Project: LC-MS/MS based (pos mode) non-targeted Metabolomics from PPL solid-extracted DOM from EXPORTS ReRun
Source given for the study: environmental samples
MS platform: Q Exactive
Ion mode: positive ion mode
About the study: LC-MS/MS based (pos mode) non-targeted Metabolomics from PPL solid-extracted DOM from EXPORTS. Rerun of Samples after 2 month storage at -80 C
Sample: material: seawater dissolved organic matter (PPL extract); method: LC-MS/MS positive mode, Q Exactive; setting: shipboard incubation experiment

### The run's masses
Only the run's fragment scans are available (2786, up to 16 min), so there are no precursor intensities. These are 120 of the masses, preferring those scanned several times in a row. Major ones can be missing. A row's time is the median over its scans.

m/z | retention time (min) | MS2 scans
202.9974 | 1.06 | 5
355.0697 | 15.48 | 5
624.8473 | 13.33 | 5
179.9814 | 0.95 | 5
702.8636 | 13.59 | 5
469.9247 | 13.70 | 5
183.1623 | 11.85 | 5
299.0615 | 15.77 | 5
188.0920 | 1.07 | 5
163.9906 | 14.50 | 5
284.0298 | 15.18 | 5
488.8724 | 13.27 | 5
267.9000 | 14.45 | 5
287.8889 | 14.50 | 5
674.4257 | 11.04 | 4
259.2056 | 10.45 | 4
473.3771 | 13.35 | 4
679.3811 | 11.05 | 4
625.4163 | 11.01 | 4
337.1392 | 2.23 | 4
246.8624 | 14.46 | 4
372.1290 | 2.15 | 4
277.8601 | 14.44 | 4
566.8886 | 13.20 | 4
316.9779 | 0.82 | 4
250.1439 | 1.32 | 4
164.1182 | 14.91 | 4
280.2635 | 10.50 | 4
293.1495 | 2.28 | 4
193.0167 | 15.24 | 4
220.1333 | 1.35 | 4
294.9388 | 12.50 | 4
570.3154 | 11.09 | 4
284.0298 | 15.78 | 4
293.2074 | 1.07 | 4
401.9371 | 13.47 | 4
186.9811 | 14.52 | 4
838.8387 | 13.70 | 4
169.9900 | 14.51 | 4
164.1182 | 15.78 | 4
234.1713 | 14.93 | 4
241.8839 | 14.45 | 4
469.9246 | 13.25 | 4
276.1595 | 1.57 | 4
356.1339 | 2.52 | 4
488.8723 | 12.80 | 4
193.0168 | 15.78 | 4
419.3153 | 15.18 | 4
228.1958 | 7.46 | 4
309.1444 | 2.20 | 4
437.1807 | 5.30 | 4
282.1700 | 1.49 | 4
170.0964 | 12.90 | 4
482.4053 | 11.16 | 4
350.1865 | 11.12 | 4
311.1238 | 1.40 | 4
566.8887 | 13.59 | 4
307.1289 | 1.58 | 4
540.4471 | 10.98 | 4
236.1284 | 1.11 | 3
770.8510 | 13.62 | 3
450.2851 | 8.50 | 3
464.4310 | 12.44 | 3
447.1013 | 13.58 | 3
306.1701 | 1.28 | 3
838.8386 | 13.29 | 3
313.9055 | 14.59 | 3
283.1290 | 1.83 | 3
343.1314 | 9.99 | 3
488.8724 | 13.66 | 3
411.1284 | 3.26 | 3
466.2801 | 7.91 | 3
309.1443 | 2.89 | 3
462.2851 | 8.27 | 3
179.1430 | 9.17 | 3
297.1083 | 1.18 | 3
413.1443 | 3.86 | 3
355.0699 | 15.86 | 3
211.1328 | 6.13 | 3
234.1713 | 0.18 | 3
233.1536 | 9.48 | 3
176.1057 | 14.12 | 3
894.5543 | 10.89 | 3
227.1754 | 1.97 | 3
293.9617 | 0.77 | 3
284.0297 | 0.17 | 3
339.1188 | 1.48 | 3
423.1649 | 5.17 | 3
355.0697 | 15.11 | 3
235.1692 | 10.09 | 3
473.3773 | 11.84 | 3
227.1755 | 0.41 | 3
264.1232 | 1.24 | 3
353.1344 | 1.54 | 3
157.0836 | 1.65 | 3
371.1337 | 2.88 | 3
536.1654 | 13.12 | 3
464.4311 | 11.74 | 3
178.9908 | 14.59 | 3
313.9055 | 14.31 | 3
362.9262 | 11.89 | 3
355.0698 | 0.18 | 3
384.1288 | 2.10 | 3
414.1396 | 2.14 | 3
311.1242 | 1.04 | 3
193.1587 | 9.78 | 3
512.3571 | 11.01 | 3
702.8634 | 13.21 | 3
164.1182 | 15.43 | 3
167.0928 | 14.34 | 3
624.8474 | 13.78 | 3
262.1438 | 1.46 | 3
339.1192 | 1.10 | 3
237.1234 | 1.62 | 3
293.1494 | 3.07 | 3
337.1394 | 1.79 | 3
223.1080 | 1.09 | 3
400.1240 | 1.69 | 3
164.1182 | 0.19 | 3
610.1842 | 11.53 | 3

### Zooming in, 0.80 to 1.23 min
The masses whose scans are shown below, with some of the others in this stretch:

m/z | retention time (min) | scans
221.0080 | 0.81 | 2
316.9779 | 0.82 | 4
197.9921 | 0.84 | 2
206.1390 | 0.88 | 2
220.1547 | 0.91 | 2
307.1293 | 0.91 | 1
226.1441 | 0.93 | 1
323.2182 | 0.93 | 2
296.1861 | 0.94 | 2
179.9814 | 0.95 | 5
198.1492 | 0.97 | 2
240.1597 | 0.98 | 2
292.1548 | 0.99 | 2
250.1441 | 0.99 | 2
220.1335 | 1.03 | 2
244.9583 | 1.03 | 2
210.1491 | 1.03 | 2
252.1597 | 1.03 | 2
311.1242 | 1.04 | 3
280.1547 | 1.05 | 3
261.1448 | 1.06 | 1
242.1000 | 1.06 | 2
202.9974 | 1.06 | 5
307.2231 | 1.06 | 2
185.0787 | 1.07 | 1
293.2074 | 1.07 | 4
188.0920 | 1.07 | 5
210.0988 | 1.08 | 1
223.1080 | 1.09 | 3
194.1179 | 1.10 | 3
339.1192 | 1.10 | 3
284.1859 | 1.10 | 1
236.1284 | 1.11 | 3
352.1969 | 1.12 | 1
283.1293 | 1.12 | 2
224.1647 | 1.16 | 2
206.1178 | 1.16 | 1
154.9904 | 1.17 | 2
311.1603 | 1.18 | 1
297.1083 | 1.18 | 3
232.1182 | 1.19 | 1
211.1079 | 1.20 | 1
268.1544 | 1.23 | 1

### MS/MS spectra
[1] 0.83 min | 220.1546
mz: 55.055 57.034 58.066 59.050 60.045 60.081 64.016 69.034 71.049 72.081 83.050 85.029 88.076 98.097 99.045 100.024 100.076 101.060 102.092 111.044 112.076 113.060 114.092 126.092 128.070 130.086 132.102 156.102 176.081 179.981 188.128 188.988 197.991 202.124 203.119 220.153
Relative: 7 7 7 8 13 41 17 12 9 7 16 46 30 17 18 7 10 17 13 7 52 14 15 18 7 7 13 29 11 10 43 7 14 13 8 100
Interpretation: Ion C10H22NO4+, likely [M+H]+ of C10H21NO4; structure open. Confidence 0.79.
Peak formulas, by exact mass: 55.055 C4H7+; 57.034 C3H5O+; 58.066 C3H8N+; 59.050 C3H7O+; 60.045 C2H6NO+; 60.081 C3H10N+; 69.034 C4H5O+; 71.049 C4H7O+; 72.081 C4H10N+; 83.050 C5H7O+; 85.029 C4H5O2+; 88.076 C4H10NO+; 98.097 C6H12N+; 99.045 C5H7O2+; 100.076 C5H10NO+; 101.060 C5H9O2+; 102.092 C5H12NO+; 111.044 C6H7O2+; 112.076 C6H10NO+; 113.060 C6H9O2+; 114.092 C6H12NO+; 126.092 C7H12NO+; 130.086 C6H12NO2+; 132.102 C6H14NO2+; 156.102 C8H14NO2+; 188.128 C9H18NO3+; 220.153 C10H22NO4+ precursor

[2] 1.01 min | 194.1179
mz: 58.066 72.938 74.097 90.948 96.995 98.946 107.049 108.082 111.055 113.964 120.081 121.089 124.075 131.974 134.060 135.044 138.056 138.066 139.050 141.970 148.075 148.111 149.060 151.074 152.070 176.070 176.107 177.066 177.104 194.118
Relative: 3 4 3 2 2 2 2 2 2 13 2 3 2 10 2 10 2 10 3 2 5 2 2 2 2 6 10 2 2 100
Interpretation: Best ion formula, uncertain: C11H16NO2+.

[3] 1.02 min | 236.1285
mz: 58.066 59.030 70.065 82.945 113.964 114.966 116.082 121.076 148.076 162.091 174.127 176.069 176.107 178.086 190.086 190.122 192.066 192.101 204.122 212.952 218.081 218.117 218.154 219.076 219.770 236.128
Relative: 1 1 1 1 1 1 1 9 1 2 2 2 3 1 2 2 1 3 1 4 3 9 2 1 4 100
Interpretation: Best ion formula, uncertain: C13H18NO3+.

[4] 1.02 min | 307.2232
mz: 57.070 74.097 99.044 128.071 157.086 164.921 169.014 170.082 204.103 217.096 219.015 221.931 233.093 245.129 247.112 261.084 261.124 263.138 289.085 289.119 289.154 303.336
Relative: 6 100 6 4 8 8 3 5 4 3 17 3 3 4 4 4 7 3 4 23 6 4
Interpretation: By mass alone: 99.044 C5H7O2+, 74.097 C4H12N+, 57.070 C4H9+.

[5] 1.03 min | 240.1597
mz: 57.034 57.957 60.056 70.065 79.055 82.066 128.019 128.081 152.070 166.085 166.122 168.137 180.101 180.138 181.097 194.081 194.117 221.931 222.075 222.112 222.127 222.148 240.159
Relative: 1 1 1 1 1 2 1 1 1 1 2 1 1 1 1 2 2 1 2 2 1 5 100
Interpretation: Best ion formula, uncertain: C13H22NO3+. A better scan would help confirm this.

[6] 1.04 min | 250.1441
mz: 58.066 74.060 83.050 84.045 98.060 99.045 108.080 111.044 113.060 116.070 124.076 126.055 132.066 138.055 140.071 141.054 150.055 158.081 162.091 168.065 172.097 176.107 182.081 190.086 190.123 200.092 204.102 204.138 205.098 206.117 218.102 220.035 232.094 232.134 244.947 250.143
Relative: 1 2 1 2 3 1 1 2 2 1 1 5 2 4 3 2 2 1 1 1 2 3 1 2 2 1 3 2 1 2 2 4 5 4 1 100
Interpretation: The ion is C14H20NO3+. Confidence 0.99.
Peak formulas, by exact mass: 58.066 C3H8N+; 74.060 C3H8NO+; 83.050 C5H7O+; 84.045 C4H6NO+; 98.060 C5H8NO+; 99.045 C5H7O2+; 108.080 C7H10N+; 111.044 C6H7O2+; 113.060 C6H9O2+; 116.070 C5H10NO2+; 124.076 C7H10NO+; 126.055 C6H8NO2+; 132.066 C5H10NO3+; 138.055 C7H8NO2+; 140.071 C7H10NO2+; 141.054 C7H9O3+; 150.055 C8H8NO2+; 158.081 C7H12NO3+; 168.065 C8H10NO3+; 172.097 C8H14NO3+; 176.107 C11H14NO+; 182.081 C9H12NO3+; 190.086 C11H12NO2+; 190.123 C12H16NO+; 204.102 C12H14NO2+; 232.134 C14H18NO2+; 250.143 C14H20NO3+ precursor

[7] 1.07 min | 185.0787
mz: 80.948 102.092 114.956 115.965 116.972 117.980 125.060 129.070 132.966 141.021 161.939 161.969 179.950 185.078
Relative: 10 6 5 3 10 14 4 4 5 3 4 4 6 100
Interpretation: No annotation.

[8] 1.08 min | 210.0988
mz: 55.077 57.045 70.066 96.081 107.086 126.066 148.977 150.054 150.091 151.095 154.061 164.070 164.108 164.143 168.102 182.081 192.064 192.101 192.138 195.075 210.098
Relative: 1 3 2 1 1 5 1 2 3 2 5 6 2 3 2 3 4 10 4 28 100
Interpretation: Ion C8H12N5O2+, likely [M+H]+ of C8H11N5O2; structure open. Confidence 0.93. Class: Imidazopyrimidines.
Structure candidates for C8H11N5O2 [M+H]+, most likely first: 8-hydroxy-6-imino-1,3,9-trimethylpurin-2-one, Cn1c(=N)c2nc(O)n(C)c2n(C)c1=O (8%); 2-amino-6-methoxy-7,9-dimethylpurin-8-one, COc1nc(N)nc2c1n(C)c(=O)n2C (6%); 8-Aminocaffeine, Cn1c(=O)c2c(nc(N)n2C)n(C)c1=O (4%); Cn1c(=O)c2c(nc(O)n2C)n(C)c1=N (in silico) (3%); none of these (79%)
Peak formulas, by exact mass: 57.045 C2H5N2+; 70.066 C4H8N+; 96.081 C6H10N+; 126.066 C5H8N3O+; 154.061 C6H8N3O2+; 164.070 C7H8N4O+•; 192.064 C8H8N4O2+•; 195.075 C7H9N5O2+•; 210.098 C8H12N5O2+ precursor

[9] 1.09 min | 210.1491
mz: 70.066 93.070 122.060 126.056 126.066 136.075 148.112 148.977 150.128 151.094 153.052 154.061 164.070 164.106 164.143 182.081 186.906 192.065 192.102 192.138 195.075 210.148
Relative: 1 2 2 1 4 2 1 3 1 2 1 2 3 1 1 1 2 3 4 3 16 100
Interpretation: Best ion formula, uncertain: C12H20NO2+.

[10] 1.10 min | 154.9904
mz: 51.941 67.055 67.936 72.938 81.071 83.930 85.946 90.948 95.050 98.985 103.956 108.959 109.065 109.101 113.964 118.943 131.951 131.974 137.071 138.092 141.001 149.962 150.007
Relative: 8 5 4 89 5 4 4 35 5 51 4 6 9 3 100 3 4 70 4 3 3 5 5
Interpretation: Likely inorganic or metal-containing ion. Confidence 0.80.

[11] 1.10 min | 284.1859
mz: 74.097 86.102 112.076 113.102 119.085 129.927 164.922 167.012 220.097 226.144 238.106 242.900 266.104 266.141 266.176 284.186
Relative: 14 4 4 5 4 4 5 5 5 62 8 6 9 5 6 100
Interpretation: The ion is C15H26NO4+. Confidence 0.99.
Peak formulas, by exact mass: 74.097 C4H12N+; 112.076 C6H10NO+; 119.085 C9H11+; 226.144 C12H20NO3+; 266.176 C15H24NO3+; 284.186 C15H26NO4+ precursor

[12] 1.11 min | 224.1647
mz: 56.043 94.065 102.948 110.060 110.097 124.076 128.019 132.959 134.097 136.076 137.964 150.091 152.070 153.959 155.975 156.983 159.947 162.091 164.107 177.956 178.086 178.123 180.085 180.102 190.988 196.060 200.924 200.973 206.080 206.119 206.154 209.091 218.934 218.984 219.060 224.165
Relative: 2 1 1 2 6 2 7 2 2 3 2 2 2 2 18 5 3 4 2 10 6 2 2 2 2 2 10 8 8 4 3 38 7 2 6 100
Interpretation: Best ion formula, uncertain: C13H22NO2+. A better scan would help confirm this.

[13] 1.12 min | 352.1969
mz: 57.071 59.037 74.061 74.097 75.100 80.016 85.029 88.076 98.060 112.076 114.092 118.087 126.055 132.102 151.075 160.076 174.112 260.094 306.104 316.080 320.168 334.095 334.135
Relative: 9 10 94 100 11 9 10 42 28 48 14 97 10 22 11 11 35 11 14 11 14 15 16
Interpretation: Ion C15H30NO8+, likely [M+H]+ of C15H29NO8; structure open. A better scan would help confirm this. Confidence 0.76.
Peak formulas, by exact mass: 57.071 C4H9+; 74.061 C3H8NO+; 74.097 C4H12N+; 85.029 C4H5O2+; 88.076 C4H10NO+; 98.060 C5H8NO+; 112.076 C6H10NO+; 114.092 C6H12NO+; 118.087 C5H12NO2+; 126.055 C6H8NO2+; 132.102 C6H14NO2+; 151.075 C9H11O2+; 160.076 C10H10NO+; 174.112 C8H16NO3+

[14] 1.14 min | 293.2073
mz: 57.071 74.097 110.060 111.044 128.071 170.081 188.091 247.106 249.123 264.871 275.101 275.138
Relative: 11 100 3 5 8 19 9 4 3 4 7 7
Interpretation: Best ion formula, uncertain: C13H29N2O5+. This ion alone may not settle the call. Confidence 0.61.
Peak formulas, by exact mass: 57.071 C4H9+; 74.097 C4H12N+; 111.044 C6H7O2+; 128.071 C6H10NO2+

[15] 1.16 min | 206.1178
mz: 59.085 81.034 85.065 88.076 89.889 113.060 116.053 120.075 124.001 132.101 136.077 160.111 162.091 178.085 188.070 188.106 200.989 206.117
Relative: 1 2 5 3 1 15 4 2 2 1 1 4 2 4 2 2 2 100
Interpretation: [M+H]+ of C12H15NO2; best candidate, uncertain: 5-oxo-N-phenylhexanamide, CC(=O)CCCC(=O)Nc1ccccc1. Confidence 0.61.
Structure candidates for C12H15NO2 [M+H]+, most likely first: 5-oxo-N-phenylhexanamide, CC(=O)CCCC(=O)Nc1ccccc1 (61%); none of these (39%)
Peak formulas, by exact mass: 59.085 C4H11+; 81.034 C5H5O+; 85.065 C5H9O+; 88.076 C4H10NO+; 113.060 C6H9O2+; 136.077 C8H10NO+; 162.091 C10H12NO+; 206.117 C12H16NO2+ precursor

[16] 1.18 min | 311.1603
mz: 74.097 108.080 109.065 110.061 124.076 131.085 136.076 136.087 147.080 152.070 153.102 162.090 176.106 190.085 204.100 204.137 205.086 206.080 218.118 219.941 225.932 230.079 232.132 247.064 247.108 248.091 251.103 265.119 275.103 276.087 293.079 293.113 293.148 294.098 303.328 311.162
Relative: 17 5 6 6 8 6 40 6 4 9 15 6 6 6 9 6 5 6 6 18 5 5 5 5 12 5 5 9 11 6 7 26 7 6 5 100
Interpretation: Best ion formula, uncertain: C15H23N2O5+. This spectrum alone may not be enough to confirm it. Confidence 0.72.
Peak formulas, by exact mass: 74.097 C4H12N+; 108.080 C7H10N+; 109.065 C7H9O+; 110.061 C6H8NO+; 124.076 C7H10NO+; 131.085 C10H11+; 136.076 C8H10NO+; 152.070 C8H10NO2+; 153.102 C8H13N2O+; 205.086 C12H13O3+; 218.118 C13H16NO2+; 247.108 C13H15N2O3+; 251.103 C12H15N2O4+; 265.119 C13H17N2O4+; 311.162 C15H23N2O5+ precursor

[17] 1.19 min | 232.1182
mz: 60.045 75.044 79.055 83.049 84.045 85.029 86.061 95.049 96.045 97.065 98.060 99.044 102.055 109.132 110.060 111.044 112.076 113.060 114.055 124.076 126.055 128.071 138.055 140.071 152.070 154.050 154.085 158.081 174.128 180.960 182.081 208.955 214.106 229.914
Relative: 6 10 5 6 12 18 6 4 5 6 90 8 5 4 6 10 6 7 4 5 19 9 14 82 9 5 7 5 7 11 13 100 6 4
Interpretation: Best ion formula, uncertain: C10H18NO5+. Confidence 0.55.
Peak formulas, by exact mass: 60.045 C2H6NO+; 75.044 C3H7O2+; 79.055 C6H7+; 83.049 C5H7O+; 84.045 C4H6NO+; 85.029 C4H5O2+; 86.061 C4H8NO+; 95.049 C6H7O+; 96.045 C5H6NO+; 97.065 C6H9O+; 98.060 C5H8NO+; 99.044 C5H7O2+; 102.055 C4H8NO2+; 110.060 C6H8NO+; 111.044 C6H7O2+; 112.076 C6H10NO+; 113.060 C6H9O2+; 114.055 C5H8NO2+; 124.076 C7H10NO+; 126.055 C6H8NO2+; 128.071 C6H10NO2+; 138.055 C7H8NO2+; 140.071 C7H10NO2+; 154.050 C7H8NO3+; 158.081 C7H12NO3+

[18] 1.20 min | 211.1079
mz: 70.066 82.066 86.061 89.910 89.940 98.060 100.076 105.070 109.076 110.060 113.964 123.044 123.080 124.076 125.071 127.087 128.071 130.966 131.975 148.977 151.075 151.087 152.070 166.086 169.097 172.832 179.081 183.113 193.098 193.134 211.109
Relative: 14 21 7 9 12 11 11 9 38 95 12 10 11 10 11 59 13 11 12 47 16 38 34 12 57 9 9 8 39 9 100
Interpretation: The ion is C10H15N2O3+. Confidence 0.98.
Peak formulas, by exact mass: 70.066 C4H8N+; 82.066 C5H8N+; 86.061 C4H8NO+; 98.060 C5H8NO+; 100.076 C5H10NO+; 105.070 C8H9+; 109.076 C6H9N2+; 110.060 C6H8NO+; 123.044 C7H7O2+; 123.080 C8H11O+; 124.076 C7H10NO+; 125.071 C6H9N2O+; 127.087 C6H11N2O+; 128.071 C6H10NO2+; 151.075 C9H11O2+; 151.087 C8H11N2O+; 152.070 C8H10NO2+; 166.086 C9H12NO2+; 169.097 C8H13N2O2+; 183.113 C9H15N2O2+; 193.098 C10H13N2O2+; 211.109 C10H15N2O3+ precursor

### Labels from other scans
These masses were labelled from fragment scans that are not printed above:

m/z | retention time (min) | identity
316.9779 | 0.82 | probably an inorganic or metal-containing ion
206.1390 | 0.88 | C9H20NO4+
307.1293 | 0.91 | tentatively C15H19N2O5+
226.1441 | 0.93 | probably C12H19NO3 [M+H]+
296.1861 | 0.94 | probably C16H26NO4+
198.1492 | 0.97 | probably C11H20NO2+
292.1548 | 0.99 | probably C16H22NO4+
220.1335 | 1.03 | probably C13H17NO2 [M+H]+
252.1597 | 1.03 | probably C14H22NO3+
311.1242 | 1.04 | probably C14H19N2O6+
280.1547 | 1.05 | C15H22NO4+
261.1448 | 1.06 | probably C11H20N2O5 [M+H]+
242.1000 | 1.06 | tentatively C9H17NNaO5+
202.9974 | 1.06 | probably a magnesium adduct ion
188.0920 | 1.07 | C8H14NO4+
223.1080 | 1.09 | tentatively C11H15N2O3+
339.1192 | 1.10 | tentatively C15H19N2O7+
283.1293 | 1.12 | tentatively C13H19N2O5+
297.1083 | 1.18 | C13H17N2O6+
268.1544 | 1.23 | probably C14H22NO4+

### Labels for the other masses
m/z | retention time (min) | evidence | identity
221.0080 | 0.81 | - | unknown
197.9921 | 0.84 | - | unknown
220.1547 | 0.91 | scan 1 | probably C10H21NO4 [M+H]+
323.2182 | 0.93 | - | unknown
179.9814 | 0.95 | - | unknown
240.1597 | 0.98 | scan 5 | tentatively C13H22NO3+
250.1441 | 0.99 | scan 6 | C14H20NO3+
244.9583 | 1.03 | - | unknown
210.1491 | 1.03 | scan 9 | tentatively C12H20NO2+
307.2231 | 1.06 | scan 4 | unknown
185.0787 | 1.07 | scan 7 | unknown
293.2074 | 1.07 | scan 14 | tentatively C13H29N2O5+
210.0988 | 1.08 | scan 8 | probably C8H11N5O2 [M+H]+
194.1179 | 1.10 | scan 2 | tentatively C11H16NO2+
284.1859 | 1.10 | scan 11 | C15H26NO4+
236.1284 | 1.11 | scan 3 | tentatively C13H18NO3+
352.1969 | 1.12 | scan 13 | probably C15H29NO8 [M+H]+
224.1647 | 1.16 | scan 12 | tentatively C13H22NO2+
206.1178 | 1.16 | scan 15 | tentatively 5-oxo-N-phenylhexanamide, C12H15NO2 [M+H]+
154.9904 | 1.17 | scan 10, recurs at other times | probably an inorganic or metal-containing ion (perhaps background, or a peak's tail)
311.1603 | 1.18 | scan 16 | tentatively C15H23N2O5+
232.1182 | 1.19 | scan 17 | tentatively C10H18NO5+
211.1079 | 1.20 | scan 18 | C10H15N2O3+